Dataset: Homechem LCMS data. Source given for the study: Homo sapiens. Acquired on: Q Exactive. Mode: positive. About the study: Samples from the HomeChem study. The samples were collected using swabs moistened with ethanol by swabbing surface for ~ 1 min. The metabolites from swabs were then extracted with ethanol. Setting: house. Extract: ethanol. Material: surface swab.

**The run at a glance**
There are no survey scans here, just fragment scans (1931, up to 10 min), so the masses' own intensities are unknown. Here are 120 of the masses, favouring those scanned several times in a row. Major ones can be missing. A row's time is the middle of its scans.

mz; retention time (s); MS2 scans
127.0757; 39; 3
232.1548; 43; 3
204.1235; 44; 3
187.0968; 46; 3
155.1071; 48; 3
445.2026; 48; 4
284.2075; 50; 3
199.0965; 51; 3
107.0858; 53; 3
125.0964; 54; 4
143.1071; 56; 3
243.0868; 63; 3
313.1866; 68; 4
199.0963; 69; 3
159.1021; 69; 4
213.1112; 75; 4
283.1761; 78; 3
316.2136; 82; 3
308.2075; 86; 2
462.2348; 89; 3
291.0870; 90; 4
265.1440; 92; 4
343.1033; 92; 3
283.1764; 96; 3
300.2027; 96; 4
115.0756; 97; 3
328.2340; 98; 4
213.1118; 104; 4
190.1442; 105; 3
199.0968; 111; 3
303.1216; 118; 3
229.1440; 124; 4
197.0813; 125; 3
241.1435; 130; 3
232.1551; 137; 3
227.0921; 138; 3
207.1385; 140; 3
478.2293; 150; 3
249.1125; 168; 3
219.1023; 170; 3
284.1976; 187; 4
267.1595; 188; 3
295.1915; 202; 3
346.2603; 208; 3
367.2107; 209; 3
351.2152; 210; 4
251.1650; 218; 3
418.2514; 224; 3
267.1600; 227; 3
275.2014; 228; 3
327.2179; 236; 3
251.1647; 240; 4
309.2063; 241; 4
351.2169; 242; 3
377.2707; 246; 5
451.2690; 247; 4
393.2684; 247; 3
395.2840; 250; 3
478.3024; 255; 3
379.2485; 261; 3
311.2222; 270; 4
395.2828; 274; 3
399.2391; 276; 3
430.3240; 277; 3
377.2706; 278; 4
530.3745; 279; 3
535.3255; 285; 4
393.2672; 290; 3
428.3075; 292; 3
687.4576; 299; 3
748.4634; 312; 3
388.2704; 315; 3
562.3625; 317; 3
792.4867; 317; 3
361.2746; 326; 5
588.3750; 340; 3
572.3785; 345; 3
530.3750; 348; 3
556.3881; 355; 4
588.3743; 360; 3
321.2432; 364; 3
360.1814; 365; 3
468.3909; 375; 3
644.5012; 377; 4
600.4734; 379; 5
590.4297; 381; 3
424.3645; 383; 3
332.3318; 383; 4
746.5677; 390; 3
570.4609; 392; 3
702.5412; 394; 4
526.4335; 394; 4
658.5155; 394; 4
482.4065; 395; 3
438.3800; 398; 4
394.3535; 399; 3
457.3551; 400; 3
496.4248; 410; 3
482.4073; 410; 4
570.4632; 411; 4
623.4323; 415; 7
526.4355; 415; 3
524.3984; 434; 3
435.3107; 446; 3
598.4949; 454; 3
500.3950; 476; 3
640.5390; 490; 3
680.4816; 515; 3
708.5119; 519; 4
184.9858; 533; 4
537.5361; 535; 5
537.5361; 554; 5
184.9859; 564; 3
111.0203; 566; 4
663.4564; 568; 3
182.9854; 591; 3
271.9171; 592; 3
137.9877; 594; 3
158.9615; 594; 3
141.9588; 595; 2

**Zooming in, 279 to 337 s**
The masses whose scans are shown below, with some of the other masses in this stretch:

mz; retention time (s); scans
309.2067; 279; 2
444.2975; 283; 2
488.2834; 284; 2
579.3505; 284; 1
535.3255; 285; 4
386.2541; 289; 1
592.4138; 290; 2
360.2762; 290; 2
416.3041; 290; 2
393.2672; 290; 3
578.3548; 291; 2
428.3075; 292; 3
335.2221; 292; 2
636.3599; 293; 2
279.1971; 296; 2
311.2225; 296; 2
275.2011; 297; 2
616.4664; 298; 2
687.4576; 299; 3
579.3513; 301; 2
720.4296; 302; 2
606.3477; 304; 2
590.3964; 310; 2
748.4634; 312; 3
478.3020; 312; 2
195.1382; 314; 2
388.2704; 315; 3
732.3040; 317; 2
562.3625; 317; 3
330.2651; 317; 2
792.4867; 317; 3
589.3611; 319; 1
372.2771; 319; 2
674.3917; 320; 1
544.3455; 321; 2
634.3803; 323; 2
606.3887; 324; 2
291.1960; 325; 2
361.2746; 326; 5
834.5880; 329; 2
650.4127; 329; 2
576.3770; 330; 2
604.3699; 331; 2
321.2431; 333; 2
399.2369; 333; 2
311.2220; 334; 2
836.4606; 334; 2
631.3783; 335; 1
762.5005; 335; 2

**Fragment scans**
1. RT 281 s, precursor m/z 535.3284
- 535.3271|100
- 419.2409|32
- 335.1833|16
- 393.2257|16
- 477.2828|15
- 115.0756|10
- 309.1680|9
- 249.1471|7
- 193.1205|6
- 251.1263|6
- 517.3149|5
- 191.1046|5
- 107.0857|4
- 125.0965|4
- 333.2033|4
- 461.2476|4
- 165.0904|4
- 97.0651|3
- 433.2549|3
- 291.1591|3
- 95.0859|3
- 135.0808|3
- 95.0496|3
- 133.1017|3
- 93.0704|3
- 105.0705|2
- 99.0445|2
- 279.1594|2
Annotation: Best ion formula, uncertain: C30H47O8+. This scan alone may not settle the call.

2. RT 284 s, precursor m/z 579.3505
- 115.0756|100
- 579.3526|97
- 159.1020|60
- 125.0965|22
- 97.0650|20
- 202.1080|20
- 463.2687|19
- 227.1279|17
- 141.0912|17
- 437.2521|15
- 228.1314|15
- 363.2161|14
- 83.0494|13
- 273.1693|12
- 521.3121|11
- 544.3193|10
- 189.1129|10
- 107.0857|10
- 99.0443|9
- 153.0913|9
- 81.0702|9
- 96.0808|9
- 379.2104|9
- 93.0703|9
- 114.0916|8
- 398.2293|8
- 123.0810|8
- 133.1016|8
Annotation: Best ion formula, uncertain: C32H51O9+. This scan alone may not settle the call.
Assigned peaks:
81.0702 C6H9+
83.0494 C5H7O+
93.0703 C7H9+
97.0650 C6H9O+
99.0443 C5H7O2+
107.0857 C8H11+
115.0756 C6H11O2+
123.0810 C8H11O+
133.1016 C10H13+
141.0912 C8H13O2+
153.0913 C9H13O2+
159.1020 C8H15O3+
189.1129 C9H17O4+
227.1279 C12H19O4+
273.1693 C14H25O5+
363.2161 C21H31O5+
379.2104 C21H31O6+
437.2521 C24H37O7+
463.2687 C26H39O7+
521.3121 C29H45O8+ (loss of C3H6O)
579.3526 C32H51O9+ precursor

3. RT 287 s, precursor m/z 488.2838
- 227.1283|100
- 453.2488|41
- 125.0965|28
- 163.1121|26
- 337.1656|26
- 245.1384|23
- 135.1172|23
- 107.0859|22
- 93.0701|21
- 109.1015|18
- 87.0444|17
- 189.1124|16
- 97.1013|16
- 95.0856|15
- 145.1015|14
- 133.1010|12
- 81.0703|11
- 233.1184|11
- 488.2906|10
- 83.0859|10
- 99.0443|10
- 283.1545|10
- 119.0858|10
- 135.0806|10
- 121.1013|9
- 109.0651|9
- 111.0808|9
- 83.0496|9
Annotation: Fragments with one fitting formula: 163.1121 C11H15O+, 145.1015 C11H13+, 135.1172 C10H15+, 133.1010 C10H13+, 119.0858 C9H11+, 111.0808 C7H11O+, 109.1015 C8H13+, 109.0651 C7H9O+, 107.0859 C8H11+, 99.0443 C5H7O2+, 97.1013 C7H13+, 95.0856 C7H11+, 93.0701 C7H9+, 87.0444 C4H7O2+, 83.0859 C6H11+, 83.0496 C5H7O+, 81.0703 C6H9+. Candidate ion formulas, none certain: C24H42NO9+, score 0.12. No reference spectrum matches.

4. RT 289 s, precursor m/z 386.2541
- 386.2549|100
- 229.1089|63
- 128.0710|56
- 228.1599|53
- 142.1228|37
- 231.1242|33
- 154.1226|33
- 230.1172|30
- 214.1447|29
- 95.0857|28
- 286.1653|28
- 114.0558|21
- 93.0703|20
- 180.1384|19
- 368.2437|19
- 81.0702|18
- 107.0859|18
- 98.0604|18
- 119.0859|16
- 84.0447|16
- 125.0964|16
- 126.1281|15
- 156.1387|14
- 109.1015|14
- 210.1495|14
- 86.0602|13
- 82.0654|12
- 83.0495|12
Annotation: Best ion formula, uncertain: C20H36NO6+.
Assigned peaks:
81.0702 C6H9+
82.0654 C5H8N+
83.0495 C5H7O+
84.0447 C4H6NO+
86.0602 C4H8NO+
93.0703 C7H9+
95.0857 C7H11+
98.0604 C5H8NO+
107.0859 C8H11+
109.1015 C8H13+
114.0558 C5H8NO2+
119.0859 C9H11+
126.1281 C8H16N+
128.0710 C6H10NO2+
142.1228 C8H16NO+
154.1226 C9H16NO+
156.1387 C9H18NO+
180.1384 C11H18NO+
210.1495 C12H20NO2+
214.1447 C11H20NO3+
228.1599 C12H22NO3+
231.1242 C11H19O5+
286.1653 C14H24NO5+
368.2437 C20H34NO5+ (loss of H2O)
386.2549 C20H36NO6+ precursor

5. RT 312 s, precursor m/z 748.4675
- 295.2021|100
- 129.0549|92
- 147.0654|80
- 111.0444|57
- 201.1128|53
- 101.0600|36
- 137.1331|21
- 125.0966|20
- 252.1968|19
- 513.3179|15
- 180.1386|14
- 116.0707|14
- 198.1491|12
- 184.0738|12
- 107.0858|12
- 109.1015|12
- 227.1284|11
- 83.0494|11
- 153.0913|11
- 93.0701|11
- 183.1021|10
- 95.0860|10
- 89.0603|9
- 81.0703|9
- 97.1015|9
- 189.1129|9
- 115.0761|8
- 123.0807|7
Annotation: Fragments with one fitting formula: 137.1331 C10H17+, 129.0549 C6H9O3+, 123.0807 C8H11O+, 116.0707 C5H10NO2+, 115.0761 C6H11O2+, 111.0444 C6H7O2+, 109.1015 C8H13+, 107.0858 C8H11+, 101.0600 C5H9O2+, 97.1015 C7H13+, 95.0860 C7H11+, 93.0701 C7H9+, 89.0603 C4H9O2+, 83.0494 C5H7O+, 81.0703 C6H9+. No formula scored well. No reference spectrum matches.

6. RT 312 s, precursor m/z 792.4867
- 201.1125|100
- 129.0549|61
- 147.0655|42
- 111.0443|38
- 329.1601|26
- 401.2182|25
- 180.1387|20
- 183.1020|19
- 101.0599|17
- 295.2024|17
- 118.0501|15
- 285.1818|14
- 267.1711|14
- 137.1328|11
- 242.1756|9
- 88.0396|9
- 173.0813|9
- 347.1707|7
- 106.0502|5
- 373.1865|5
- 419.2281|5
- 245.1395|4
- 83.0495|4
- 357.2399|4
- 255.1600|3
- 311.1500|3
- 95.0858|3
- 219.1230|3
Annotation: Fragments with one fitting formula: 137.1328 C10H17+, 129.0549 C6H9O3+, 118.0501 C4H8NO3+, 111.0443 C6H7O2+, 106.0502 C3H8NO3+, 101.0599 C5H9O2+, 88.0396 C3H6NO2+. No formula scored well. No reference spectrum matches.

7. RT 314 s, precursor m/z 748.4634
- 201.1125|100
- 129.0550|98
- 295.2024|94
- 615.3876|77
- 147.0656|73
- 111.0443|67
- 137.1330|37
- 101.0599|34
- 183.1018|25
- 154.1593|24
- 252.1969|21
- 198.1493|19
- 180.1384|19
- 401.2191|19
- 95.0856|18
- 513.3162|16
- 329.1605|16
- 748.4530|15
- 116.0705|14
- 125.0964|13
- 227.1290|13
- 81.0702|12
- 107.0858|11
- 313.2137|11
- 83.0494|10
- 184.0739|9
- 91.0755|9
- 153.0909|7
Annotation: Fragments with one fitting formula: 154.1593 C10H20N+, 137.1330 C10H17+, 129.0550 C6H9O3+, 116.0705 C5H10NO2+, 111.0443 C6H7O2+, 107.0858 C8H11+, 95.0856 C7H11+, 91.0755 C4H11O2+, 83.0494 C5H7O+, 81.0702 C6H9+. No formula scored well. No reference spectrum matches.

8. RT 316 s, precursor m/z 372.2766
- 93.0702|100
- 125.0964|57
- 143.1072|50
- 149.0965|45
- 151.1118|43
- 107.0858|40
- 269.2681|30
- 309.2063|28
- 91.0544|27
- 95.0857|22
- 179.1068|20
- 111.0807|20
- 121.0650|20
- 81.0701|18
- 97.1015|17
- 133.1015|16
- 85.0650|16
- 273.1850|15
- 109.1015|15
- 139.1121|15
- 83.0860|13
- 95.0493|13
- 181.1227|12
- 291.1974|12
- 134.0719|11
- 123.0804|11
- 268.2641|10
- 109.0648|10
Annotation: Ion C20H38NO5+, likely [M+NH4]+ of C20H34O5; structure open. This scan alone may not settle the call.
Assigned peaks:
81.0701 C6H9+
83.0860 C6H11+
85.0650 C5H9O+
91.0544 C7H7+
93.0702 C7H9+
95.0493 C6H7O+
95.0857 C7H11+
97.1015 C7H13+
107.0858 C8H11+
109.0648 C7H9O+
109.1015 C8H13+
111.0807 C7H11O+
121.0650 C8H9O+
123.0804 C8H11O+
133.1015 C10H13+
139.1121 C9H15O+
143.1072 C8H15O2+
149.0965 C10H13O+
151.1118 C10H15O+
179.1068 C11H15O2+
181.1227 C11H17O2+
268.2641 C17H34NO+
273.1850 C18H25O2+
291.1974 C18H27O3+
309.2063 C18H29O4+

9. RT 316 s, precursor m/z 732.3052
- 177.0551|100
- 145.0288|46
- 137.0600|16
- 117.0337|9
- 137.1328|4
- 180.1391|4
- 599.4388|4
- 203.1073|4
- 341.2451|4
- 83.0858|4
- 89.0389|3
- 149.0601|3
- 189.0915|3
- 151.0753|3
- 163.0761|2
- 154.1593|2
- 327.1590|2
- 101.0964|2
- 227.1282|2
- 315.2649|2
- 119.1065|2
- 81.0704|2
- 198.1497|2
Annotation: Tentatively COc1cc(C=CC(=O)OCC(Cc2ccc(O)c(OC)c2)C(COC(=O)C=Cc2ccc(O)c(OC)c2)Cc2ccc(O)c(OC)c2)ccc1O (C40H42O12, [M+NH4]+).
Structure candidates for C40H42O12 [M+NH4]+, most likely first:
COc1cc(C=CC(=O)OCC(Cc2ccc(O)c(OC)c2)C(COC(=O)C=Cc2ccc(O)c(OC)c2)Cc2ccc(O)c(OC)c2)ccc1O 63%
COc1ccc(C=CC(=O)OCC(Cc2ccc(O)c(OC)c2)C(COC(=O)C=Cc2ccc(O)c(OC)c2)Cc2ccc(O)c(OC)c2)cc1O 7%
none of these 30%
Assigned peaks:
117.0337 C8H5O+
137.0600 C8H9O2+
137.1328 C10H17+
145.0288 C9H5O2+
177.0551 C10H9O3+
180.1391 C11H18NO+

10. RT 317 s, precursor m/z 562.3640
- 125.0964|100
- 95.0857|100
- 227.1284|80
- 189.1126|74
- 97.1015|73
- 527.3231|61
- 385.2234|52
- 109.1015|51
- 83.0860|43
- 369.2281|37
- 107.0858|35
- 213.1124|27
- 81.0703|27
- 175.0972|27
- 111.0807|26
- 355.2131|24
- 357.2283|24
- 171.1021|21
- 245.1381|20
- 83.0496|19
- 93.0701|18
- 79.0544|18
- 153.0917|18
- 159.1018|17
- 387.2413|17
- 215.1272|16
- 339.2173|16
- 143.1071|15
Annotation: Fragments with one fitting formula: 171.1021 C9H15O3+, 143.1071 C8H15O2+, 111.0807 C7H11O+, 109.1015 C8H13+, 107.0858 C8H11+, 97.1015 C7H13+, 95.0857 C7H11+, 93.0701 C7H9+, 83.0860 C6H11+, 83.0496 C5H7O+, 81.0703 C6H9+, 79.0544 C6H7+. No formula scored well. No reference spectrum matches.

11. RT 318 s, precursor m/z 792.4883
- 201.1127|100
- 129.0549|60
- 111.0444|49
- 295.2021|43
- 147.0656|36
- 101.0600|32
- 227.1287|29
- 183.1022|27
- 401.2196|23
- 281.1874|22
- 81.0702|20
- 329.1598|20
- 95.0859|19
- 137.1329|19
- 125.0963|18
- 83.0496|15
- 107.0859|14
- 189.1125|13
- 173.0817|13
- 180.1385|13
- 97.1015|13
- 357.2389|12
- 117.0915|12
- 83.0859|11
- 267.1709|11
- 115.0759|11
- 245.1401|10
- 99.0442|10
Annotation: Fragments with one fitting formula: 137.1329 C10H17+, 129.0549 C6H9O3+, 117.0915 C6H13O2+, 115.0759 C6H11O2+, 111.0444 C6H7O2+, 107.0859 C8H11+, 101.0600 C5H9O2+, 99.0442 C5H7O2+, 97.1015 C7H13+, 95.0859 C7H11+, 83.0859 C6H11+, 83.0496 C5H7O+, 81.0702 C6H9+. No formula scored well. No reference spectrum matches.

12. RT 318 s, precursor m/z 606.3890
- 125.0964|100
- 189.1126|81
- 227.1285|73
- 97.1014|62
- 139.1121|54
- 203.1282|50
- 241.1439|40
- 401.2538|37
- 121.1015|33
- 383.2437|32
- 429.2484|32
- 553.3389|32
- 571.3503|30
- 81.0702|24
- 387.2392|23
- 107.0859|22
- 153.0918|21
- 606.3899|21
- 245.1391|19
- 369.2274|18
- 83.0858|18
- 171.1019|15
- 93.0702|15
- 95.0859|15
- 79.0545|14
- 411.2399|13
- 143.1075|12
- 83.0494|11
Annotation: Best ion formula, uncertain: C30H56NO11+.
Assigned peaks:
79.0545 C6H7+
81.0702 C6H9+
83.0494 C5H7O+
83.0858 C6H11+
93.0702 C7H9+
95.0859 C7H11+
97.1014 C7H13+
107.0859 C8H11+
139.1121 C9H15O+
143.1075 C8H15O2+
153.0918 C9H13O2+
171.1019 C9H15O3+
189.1126 C9H17O4+
203.1282 C10H19O4+
227.1285 C12H19O4+
241.1439 C13H21O4+
245.1391 C12H21O5+
369.2274 C20H33O6+
383.2437 C21H35O6+
387.2392 C20H35O7+
401.2538 C21H37O7+
429.2484 C22H37O8+
553.3389 C30H49O9+ (loss of 2 H2O + NH3)
571.3503 C30H51O10+ (loss of H2O + NH3)
606.3899 C30H56NO11+ precursor

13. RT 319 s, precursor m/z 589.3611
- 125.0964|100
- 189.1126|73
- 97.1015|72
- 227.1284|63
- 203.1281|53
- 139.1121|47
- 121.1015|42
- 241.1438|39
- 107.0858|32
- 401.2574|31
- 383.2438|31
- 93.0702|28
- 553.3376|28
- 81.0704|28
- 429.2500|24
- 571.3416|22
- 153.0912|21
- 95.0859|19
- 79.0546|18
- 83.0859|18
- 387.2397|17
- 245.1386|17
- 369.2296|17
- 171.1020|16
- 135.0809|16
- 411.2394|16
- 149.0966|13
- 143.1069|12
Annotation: Best ion formula, uncertain: C30H53O11+.
Assigned peaks:
79.0546 C6H7+
81.0704 C6H9+
83.0859 C6H11+
93.0702 C7H9+
95.0859 C7H11+
97.1015 C7H13+
107.0858 C8H11+
135.0809 C9H11O+
139.1121 C9H15O+
143.1069 C8H15O2+
149.0966 C10H13O+
153.0912 C9H13O2+
171.1020 C9H15O3+
189.1126 C9H17O4+
203.1281 C10H19O4+
227.1284 C12H19O4+
241.1438 C13H21O4+
245.1386 C12H21O5+
369.2296 C20H33O6+
383.2438 C21H35O6+
387.2397 C20H35O7+
411.2394 C22H35O7+
429.2500 C22H37O8+
553.3376 C30H49O9+ (loss of 2 H2O)

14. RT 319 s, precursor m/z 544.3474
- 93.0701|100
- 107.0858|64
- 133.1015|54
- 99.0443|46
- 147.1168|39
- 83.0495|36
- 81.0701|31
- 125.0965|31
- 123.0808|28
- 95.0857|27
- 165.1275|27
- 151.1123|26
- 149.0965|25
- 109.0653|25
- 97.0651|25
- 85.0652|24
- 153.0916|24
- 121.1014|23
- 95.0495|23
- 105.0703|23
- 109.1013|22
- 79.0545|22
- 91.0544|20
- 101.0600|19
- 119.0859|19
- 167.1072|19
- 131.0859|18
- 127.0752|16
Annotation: Best ion formula, uncertain: C28H50NO9+. This ion alone may not settle the call.
Assigned peaks:
79.0545 C6H7+
81.0701 C6H9+
83.0495 C5H7O+
85.0652 C5H9O+
91.0544 C7H7+
93.0701 C7H9+
95.0495 C6H7O+
95.0857 C7H11+
97.0651 C6H9O+
99.0443 C5H7O2+
101.0600 C5H9O2+
105.0703 C8H9+
107.0858 C8H11+
109.0653 C7H9O+
109.1013 C8H13+
119.0859 C9H11+
123.0808 C8H11O+
127.0752 C7H11O2+
131.0859 C10H11+
133.1015 C10H13+
147.1168 C11H15+
149.0965 C10H13O+
151.1123 C10H15O+
153.0916 C9H13O2+
165.1275 C11H17O+
167.1072 C10H15O2+

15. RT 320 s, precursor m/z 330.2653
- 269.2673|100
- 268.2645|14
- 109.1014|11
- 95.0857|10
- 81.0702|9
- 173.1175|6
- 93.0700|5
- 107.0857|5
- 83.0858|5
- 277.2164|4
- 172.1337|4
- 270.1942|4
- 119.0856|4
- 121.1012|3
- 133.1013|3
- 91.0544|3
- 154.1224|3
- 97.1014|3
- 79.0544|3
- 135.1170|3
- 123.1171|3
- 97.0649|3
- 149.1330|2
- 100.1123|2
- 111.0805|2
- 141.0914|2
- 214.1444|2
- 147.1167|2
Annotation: Ion C18H36NO4+, likely [M+NH4]+ of C18H32O4; structure open. Some main peaks are unassigned, so the spectrum may be mixed.

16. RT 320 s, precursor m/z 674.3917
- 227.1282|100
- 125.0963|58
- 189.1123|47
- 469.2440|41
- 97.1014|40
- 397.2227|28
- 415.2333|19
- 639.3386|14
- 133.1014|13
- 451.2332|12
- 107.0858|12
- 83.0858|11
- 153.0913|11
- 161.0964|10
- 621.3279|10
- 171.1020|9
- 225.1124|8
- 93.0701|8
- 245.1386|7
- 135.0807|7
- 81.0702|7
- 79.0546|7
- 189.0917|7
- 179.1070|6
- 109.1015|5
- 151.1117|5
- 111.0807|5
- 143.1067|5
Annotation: Fragments with one fitting formula: 135.0807 C9H11O+, 133.1014 C10H13+, 109.1015 C8H13+, 107.0858 C8H11+, 97.1014 C7H13+, 93.0701 C7H9+, 83.0858 C6H11+, 81.0702 C6H9+, 79.0546 C6H7+. Candidate ion formulas, none certain: C37H56NO10+, score 0.47. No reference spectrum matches.

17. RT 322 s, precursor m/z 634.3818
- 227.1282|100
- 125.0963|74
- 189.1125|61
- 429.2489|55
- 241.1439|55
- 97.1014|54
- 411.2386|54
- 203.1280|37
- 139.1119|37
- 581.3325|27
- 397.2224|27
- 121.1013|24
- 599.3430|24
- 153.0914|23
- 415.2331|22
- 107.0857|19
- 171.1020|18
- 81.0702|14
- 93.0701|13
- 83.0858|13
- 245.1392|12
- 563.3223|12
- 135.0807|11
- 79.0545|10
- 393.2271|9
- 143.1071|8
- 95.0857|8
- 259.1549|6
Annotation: Best ion formula, uncertain: C31H56NO12+.
Assigned peaks:
79.0545 C6H7+
81.0702 C6H9+
83.0858 C6H11+
93.0701 C7H9+
95.0857 C7H11+
97.1014 C7H13+
107.0857 C8H11+
135.0807 C9H11O+
139.1119 C9H15O+
143.1071 C8H15O2+
153.0914 C9H13O2+
171.1020 C9H15O3+
189.1125 C9H17O4+
203.1280 C10H19O4+
227.1282 C12H19O4+
241.1439 C13H21O4+
245.1392 C12H21O5+
259.1549 C13H23O5+
397.2224 C21H33O7+
411.2386 C22H35O7+
415.2331 C21H35O8+
429.2489 C22H37O8+
563.3223 C31H47O9+
581.3325 C31H49O10+ (loss of 2 H2O + NH3)
599.3430 C31H51O11+ (loss of H2O + NH3)

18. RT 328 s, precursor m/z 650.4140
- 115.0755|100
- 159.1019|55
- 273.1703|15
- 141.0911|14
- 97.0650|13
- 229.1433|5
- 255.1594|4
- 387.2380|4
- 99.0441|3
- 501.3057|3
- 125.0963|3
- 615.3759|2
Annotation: Ion C32H60NO12+, likely [M+NH4]+ of C32H56O12; structure open.
Assigned peaks:
97.0650 C6H9O+
115.0755 C6H11O2+
141.0911 C8H13O2+
159.1019 C8H15O3+
229.1433 C12H21O4+
255.1594 C14H23O4+
273.1703 C14H25O5+

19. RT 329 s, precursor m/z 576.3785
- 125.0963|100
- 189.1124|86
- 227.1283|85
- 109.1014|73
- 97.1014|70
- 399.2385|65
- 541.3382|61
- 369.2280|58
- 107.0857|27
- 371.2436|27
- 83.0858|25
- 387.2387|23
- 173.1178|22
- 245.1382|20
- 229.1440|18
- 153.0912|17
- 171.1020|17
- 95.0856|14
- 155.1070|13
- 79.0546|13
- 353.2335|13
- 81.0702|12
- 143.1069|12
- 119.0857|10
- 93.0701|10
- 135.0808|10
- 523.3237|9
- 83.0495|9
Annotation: Best ion formula, uncertain: C29H54NO10+.
Assigned peaks:
79.0546 C6H7+
81.0702 C6H9+
83.0495 C5H7O+
83.0858 C6H11+
93.0701 C7H9+
95.0856 C7H11+
97.1014 C7H13+
107.0857 C8H11+
109.1014 C8H13+
119.0857 C9H11+
135.0808 C9H11O+
143.1069 C8H15O2+
153.0912 C9H13O2+
155.1070 C9H15O2+
171.1020 C9H15O3+
173.1178 C9H17O3+
189.1124 C9H17O4+
227.1283 C12H19O4+
229.1440 C12H21O4+
245.1382 C12H21O5+
353.2335 C20H33O5+
369.2280 C20H33O6+
371.2436 C20H35O6+
387.2387 C20H35O7+
399.2385 C21H35O7+
541.3382 C29H49O9+ (loss of H2O + NH3)

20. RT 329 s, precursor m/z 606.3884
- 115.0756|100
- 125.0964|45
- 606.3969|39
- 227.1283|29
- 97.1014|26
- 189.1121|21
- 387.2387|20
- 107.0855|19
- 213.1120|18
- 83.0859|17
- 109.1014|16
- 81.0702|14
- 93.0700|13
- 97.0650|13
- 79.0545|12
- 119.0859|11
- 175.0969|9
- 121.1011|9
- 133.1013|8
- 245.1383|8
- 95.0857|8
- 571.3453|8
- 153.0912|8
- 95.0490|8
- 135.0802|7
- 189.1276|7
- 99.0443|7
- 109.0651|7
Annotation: Ion C30H56NO11+, likely [M+NH4]+ of C30H52O11; structure open. This scan alone may not settle the call.
Structure candidates for C30H52O11 [M+NH4]+, most likely first:
O=C(O)CCCCCOC(=O)CCCCCOC(=O)CCCCCOC(=O)CCCCCOC(=O)CCCCCO (in silico) 10%
none of these 90%
Assigned peaks:
79.0545 C6H7+
81.0702 C6H9+
83.0859 C6H11+
93.0700 C7H9+
95.0490 C6H7O+
95.0857 C7H11+
97.0650 C6H9O+
97.1014 C7H13+
99.0443 C5H7O2+
107.0855 C8H11+
109.0651 C7H9O+
109.1014 C8H13+
115.0756 C6H11O2+
119.0859 C9H11+
133.1013 C10H13+
135.0802 C9H11O+
153.0912 C9H13O2+
175.0969 C8H15O4+
189.1121 C9H17O4+
189.1276 C13H17O+
213.1120 C11H17O4+
227.1283 C12H19O4+
245.1383 C12H21O5+
387.2387 C20H35O7+

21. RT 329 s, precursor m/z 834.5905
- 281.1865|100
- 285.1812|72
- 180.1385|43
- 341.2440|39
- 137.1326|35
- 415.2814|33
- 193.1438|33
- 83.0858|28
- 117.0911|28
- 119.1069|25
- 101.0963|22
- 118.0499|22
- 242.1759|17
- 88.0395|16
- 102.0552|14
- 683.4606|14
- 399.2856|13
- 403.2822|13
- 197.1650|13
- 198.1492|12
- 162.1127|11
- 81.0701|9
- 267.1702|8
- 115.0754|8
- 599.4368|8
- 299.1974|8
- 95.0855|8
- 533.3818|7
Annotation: Fragments with one fitting formula: 137.1326 C10H17+, 119.1069 C6H15O2+, 118.0499 C4H8NO3+, 102.0552 C4H8NO2+, 101.0963 C6H13O+, 95.0855 C7H11+, 88.0395 C3H6NO2+, 83.0858 C6H11+, 81.0701 C6H9+. No formula scored well. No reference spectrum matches.

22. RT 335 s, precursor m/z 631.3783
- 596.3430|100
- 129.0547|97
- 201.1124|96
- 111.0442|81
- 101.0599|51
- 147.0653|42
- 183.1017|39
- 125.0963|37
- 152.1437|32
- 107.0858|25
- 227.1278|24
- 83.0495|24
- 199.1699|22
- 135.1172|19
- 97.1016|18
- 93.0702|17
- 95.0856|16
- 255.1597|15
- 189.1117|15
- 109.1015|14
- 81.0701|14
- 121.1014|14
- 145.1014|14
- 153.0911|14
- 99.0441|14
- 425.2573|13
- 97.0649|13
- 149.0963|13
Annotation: Neutral losses: H2O + NH3 to 596.3430. Fragments with one fitting formula: 152.1437 C10H18N+, 145.1014 C11H13+, 135.1172 C10H15+, 109.1015 C8H13+, 107.0858 C8H11+, 101.0599 C5H9O2+, 97.1016 C7H13+, 95.0856 C7H11+, 93.0702 C7H9+, 83.0495 C5H7O+, 81.0701 C6H9+. No formula scored well. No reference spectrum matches.

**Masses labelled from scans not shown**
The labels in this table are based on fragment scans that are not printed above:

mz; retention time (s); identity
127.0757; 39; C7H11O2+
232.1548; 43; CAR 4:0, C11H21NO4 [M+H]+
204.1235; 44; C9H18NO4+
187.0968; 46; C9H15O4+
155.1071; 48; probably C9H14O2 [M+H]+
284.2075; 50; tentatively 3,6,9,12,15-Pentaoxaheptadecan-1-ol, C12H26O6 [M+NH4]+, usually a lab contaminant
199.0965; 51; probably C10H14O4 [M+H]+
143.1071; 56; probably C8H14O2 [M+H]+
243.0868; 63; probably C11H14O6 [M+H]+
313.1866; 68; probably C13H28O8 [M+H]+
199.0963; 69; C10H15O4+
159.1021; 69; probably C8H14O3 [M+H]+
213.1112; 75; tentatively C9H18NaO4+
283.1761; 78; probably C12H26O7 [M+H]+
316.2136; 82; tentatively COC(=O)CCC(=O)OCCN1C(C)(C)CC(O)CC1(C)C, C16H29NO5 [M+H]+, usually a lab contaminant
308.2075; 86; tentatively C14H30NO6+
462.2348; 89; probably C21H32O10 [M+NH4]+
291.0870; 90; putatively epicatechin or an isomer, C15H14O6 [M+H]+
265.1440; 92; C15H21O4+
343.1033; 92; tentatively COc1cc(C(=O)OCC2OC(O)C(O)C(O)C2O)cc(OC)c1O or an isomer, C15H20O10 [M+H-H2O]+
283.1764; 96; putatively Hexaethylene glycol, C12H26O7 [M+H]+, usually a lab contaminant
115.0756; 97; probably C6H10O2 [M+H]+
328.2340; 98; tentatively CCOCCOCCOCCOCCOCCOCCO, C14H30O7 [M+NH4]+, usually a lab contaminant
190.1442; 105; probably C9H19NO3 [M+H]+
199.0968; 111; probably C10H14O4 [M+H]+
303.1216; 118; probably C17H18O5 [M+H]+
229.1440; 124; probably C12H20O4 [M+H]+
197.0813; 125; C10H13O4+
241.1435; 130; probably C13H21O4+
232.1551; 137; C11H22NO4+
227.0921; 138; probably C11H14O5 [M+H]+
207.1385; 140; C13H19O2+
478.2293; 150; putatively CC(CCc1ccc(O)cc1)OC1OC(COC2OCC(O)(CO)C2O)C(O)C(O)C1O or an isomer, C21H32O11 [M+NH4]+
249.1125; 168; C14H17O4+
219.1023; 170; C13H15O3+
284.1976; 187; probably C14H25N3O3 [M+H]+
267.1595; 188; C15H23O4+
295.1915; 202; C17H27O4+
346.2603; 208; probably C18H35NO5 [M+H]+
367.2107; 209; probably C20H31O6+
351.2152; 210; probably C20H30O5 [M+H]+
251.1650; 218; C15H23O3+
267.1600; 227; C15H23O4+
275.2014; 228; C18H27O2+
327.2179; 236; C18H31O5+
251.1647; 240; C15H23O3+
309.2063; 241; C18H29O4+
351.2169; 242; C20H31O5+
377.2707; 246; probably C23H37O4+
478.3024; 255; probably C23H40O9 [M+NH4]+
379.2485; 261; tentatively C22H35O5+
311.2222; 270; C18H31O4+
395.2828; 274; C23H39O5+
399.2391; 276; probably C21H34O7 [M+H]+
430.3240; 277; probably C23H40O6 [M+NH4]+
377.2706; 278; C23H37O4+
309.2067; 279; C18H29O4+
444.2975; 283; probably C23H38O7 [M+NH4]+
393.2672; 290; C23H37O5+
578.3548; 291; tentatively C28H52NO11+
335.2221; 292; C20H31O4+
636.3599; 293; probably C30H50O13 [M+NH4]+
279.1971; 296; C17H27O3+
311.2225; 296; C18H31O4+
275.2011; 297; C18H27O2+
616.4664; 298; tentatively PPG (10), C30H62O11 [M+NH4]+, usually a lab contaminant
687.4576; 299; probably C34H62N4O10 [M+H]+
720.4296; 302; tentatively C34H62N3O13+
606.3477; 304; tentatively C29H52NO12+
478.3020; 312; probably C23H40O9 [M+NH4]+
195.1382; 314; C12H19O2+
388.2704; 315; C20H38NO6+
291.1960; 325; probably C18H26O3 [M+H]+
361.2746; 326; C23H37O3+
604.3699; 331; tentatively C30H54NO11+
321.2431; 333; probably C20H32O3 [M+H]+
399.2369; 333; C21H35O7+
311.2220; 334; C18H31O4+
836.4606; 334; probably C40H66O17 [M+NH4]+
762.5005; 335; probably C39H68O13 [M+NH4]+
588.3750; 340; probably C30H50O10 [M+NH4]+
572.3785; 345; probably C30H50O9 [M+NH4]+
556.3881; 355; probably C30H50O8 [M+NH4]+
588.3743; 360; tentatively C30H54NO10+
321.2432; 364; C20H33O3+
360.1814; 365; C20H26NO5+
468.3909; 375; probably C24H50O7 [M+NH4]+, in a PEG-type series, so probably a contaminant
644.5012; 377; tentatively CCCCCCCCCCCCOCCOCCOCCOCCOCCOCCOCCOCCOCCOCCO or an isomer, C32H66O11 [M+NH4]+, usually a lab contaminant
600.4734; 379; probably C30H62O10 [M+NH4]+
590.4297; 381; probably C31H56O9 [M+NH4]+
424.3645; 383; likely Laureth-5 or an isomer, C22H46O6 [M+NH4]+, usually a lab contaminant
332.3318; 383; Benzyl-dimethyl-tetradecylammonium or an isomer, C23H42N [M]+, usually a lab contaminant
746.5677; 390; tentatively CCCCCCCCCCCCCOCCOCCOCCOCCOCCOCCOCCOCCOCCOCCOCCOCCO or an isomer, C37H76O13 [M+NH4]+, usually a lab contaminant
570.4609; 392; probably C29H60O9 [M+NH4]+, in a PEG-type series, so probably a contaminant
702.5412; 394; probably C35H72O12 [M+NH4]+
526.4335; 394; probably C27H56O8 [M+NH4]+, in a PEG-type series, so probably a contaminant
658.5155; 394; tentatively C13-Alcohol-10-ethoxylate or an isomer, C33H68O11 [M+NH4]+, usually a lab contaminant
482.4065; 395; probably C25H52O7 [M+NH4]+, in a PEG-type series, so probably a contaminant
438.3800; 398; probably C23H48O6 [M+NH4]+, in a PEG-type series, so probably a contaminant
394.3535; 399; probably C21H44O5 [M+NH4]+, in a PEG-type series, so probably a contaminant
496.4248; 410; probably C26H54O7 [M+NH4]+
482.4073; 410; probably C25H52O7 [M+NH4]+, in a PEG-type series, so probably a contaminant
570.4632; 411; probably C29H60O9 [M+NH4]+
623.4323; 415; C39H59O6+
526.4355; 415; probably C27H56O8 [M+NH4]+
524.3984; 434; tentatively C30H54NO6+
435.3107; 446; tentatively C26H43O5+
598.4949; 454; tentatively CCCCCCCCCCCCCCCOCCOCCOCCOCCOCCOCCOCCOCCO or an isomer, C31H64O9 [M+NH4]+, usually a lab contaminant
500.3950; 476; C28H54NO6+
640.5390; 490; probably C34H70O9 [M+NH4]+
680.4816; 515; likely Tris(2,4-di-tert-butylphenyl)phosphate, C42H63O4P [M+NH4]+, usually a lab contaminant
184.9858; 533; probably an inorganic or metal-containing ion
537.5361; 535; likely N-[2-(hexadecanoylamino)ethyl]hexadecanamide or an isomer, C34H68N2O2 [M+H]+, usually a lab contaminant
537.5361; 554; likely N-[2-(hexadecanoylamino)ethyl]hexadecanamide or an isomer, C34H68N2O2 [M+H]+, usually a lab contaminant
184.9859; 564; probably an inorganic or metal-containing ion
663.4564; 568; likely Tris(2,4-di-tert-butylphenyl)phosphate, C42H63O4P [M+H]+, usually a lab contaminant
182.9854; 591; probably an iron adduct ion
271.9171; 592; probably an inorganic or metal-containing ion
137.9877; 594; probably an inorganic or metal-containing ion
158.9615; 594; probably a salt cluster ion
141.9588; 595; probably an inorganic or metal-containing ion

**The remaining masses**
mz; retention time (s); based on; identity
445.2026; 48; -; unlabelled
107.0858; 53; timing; probably [M+H-2H2O]+ of the molecule that gives 143.1071 (C8H14O2)
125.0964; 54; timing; probably [M+H-H2O]+ of the molecule that gives 143.1071 (C8H14O2)
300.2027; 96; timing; probably [M+NH4]+ of the molecule that gives 283.1764 (putatively Hexaethylene glycol), usually a lab contaminant
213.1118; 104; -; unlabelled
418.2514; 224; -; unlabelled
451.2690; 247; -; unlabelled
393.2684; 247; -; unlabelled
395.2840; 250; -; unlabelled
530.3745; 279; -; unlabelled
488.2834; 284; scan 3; unlabelled
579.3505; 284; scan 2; tentatively C32H51O9+
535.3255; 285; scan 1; tentatively C30H47O8+
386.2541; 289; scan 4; tentatively C20H36NO6+
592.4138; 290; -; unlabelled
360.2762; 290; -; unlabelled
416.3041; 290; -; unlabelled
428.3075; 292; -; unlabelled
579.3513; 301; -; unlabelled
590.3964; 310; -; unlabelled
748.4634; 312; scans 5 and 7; unlabelled
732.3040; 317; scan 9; tentatively COc1cc(C=CC(=O)OCC(Cc2ccc(O)c(OC)c2)C(COC(=O)C=Cc2ccc(O)c(OC)c2)Cc2ccc(O)c(OC)c2)ccc1O, C40H42O12 [M+NH4]+
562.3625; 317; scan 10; unlabelled
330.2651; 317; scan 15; probably C18H32O4 [M+NH4]+ (the spectrum may be mixed)
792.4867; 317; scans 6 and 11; unlabelled
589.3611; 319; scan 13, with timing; probably [M+H]+ of the molecule that gives 606.3887 (C30H52O11)
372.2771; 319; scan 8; probably C20H34O5 [M+NH4]+
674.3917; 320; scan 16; unlabelled
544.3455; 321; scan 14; tentatively C28H50NO9+
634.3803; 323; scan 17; tentatively C31H56NO12+
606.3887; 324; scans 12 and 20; probably C30H52O11 [M+NH4]+
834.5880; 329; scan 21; unlabelled
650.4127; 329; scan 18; probably C32H56O12 [M+NH4]+
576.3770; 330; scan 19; tentatively C29H54NO10+
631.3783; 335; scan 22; unlabelled
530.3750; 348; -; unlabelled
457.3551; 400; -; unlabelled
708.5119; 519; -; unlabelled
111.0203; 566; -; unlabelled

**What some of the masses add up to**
- At 56 s, 3 masses probably come from one molecule, C8H14O2: 143.1071 [M+H]+, 125.0964 [M+H-H2O]+ and 107.0858 [M+H-2H2O]+.
- At 96 s, 2 masses probably come from one molecule, putatively Hexaethylene glycol (C12H26O7), usually a lab contaminant: 283.1764 [M+H]+ and 300.2027 [M+NH4]+.
- At 324 s, 2 masses probably come from one molecule, C30H52O11: 606.3887 [M+NH4]+ and 589.3611 [M+H]+.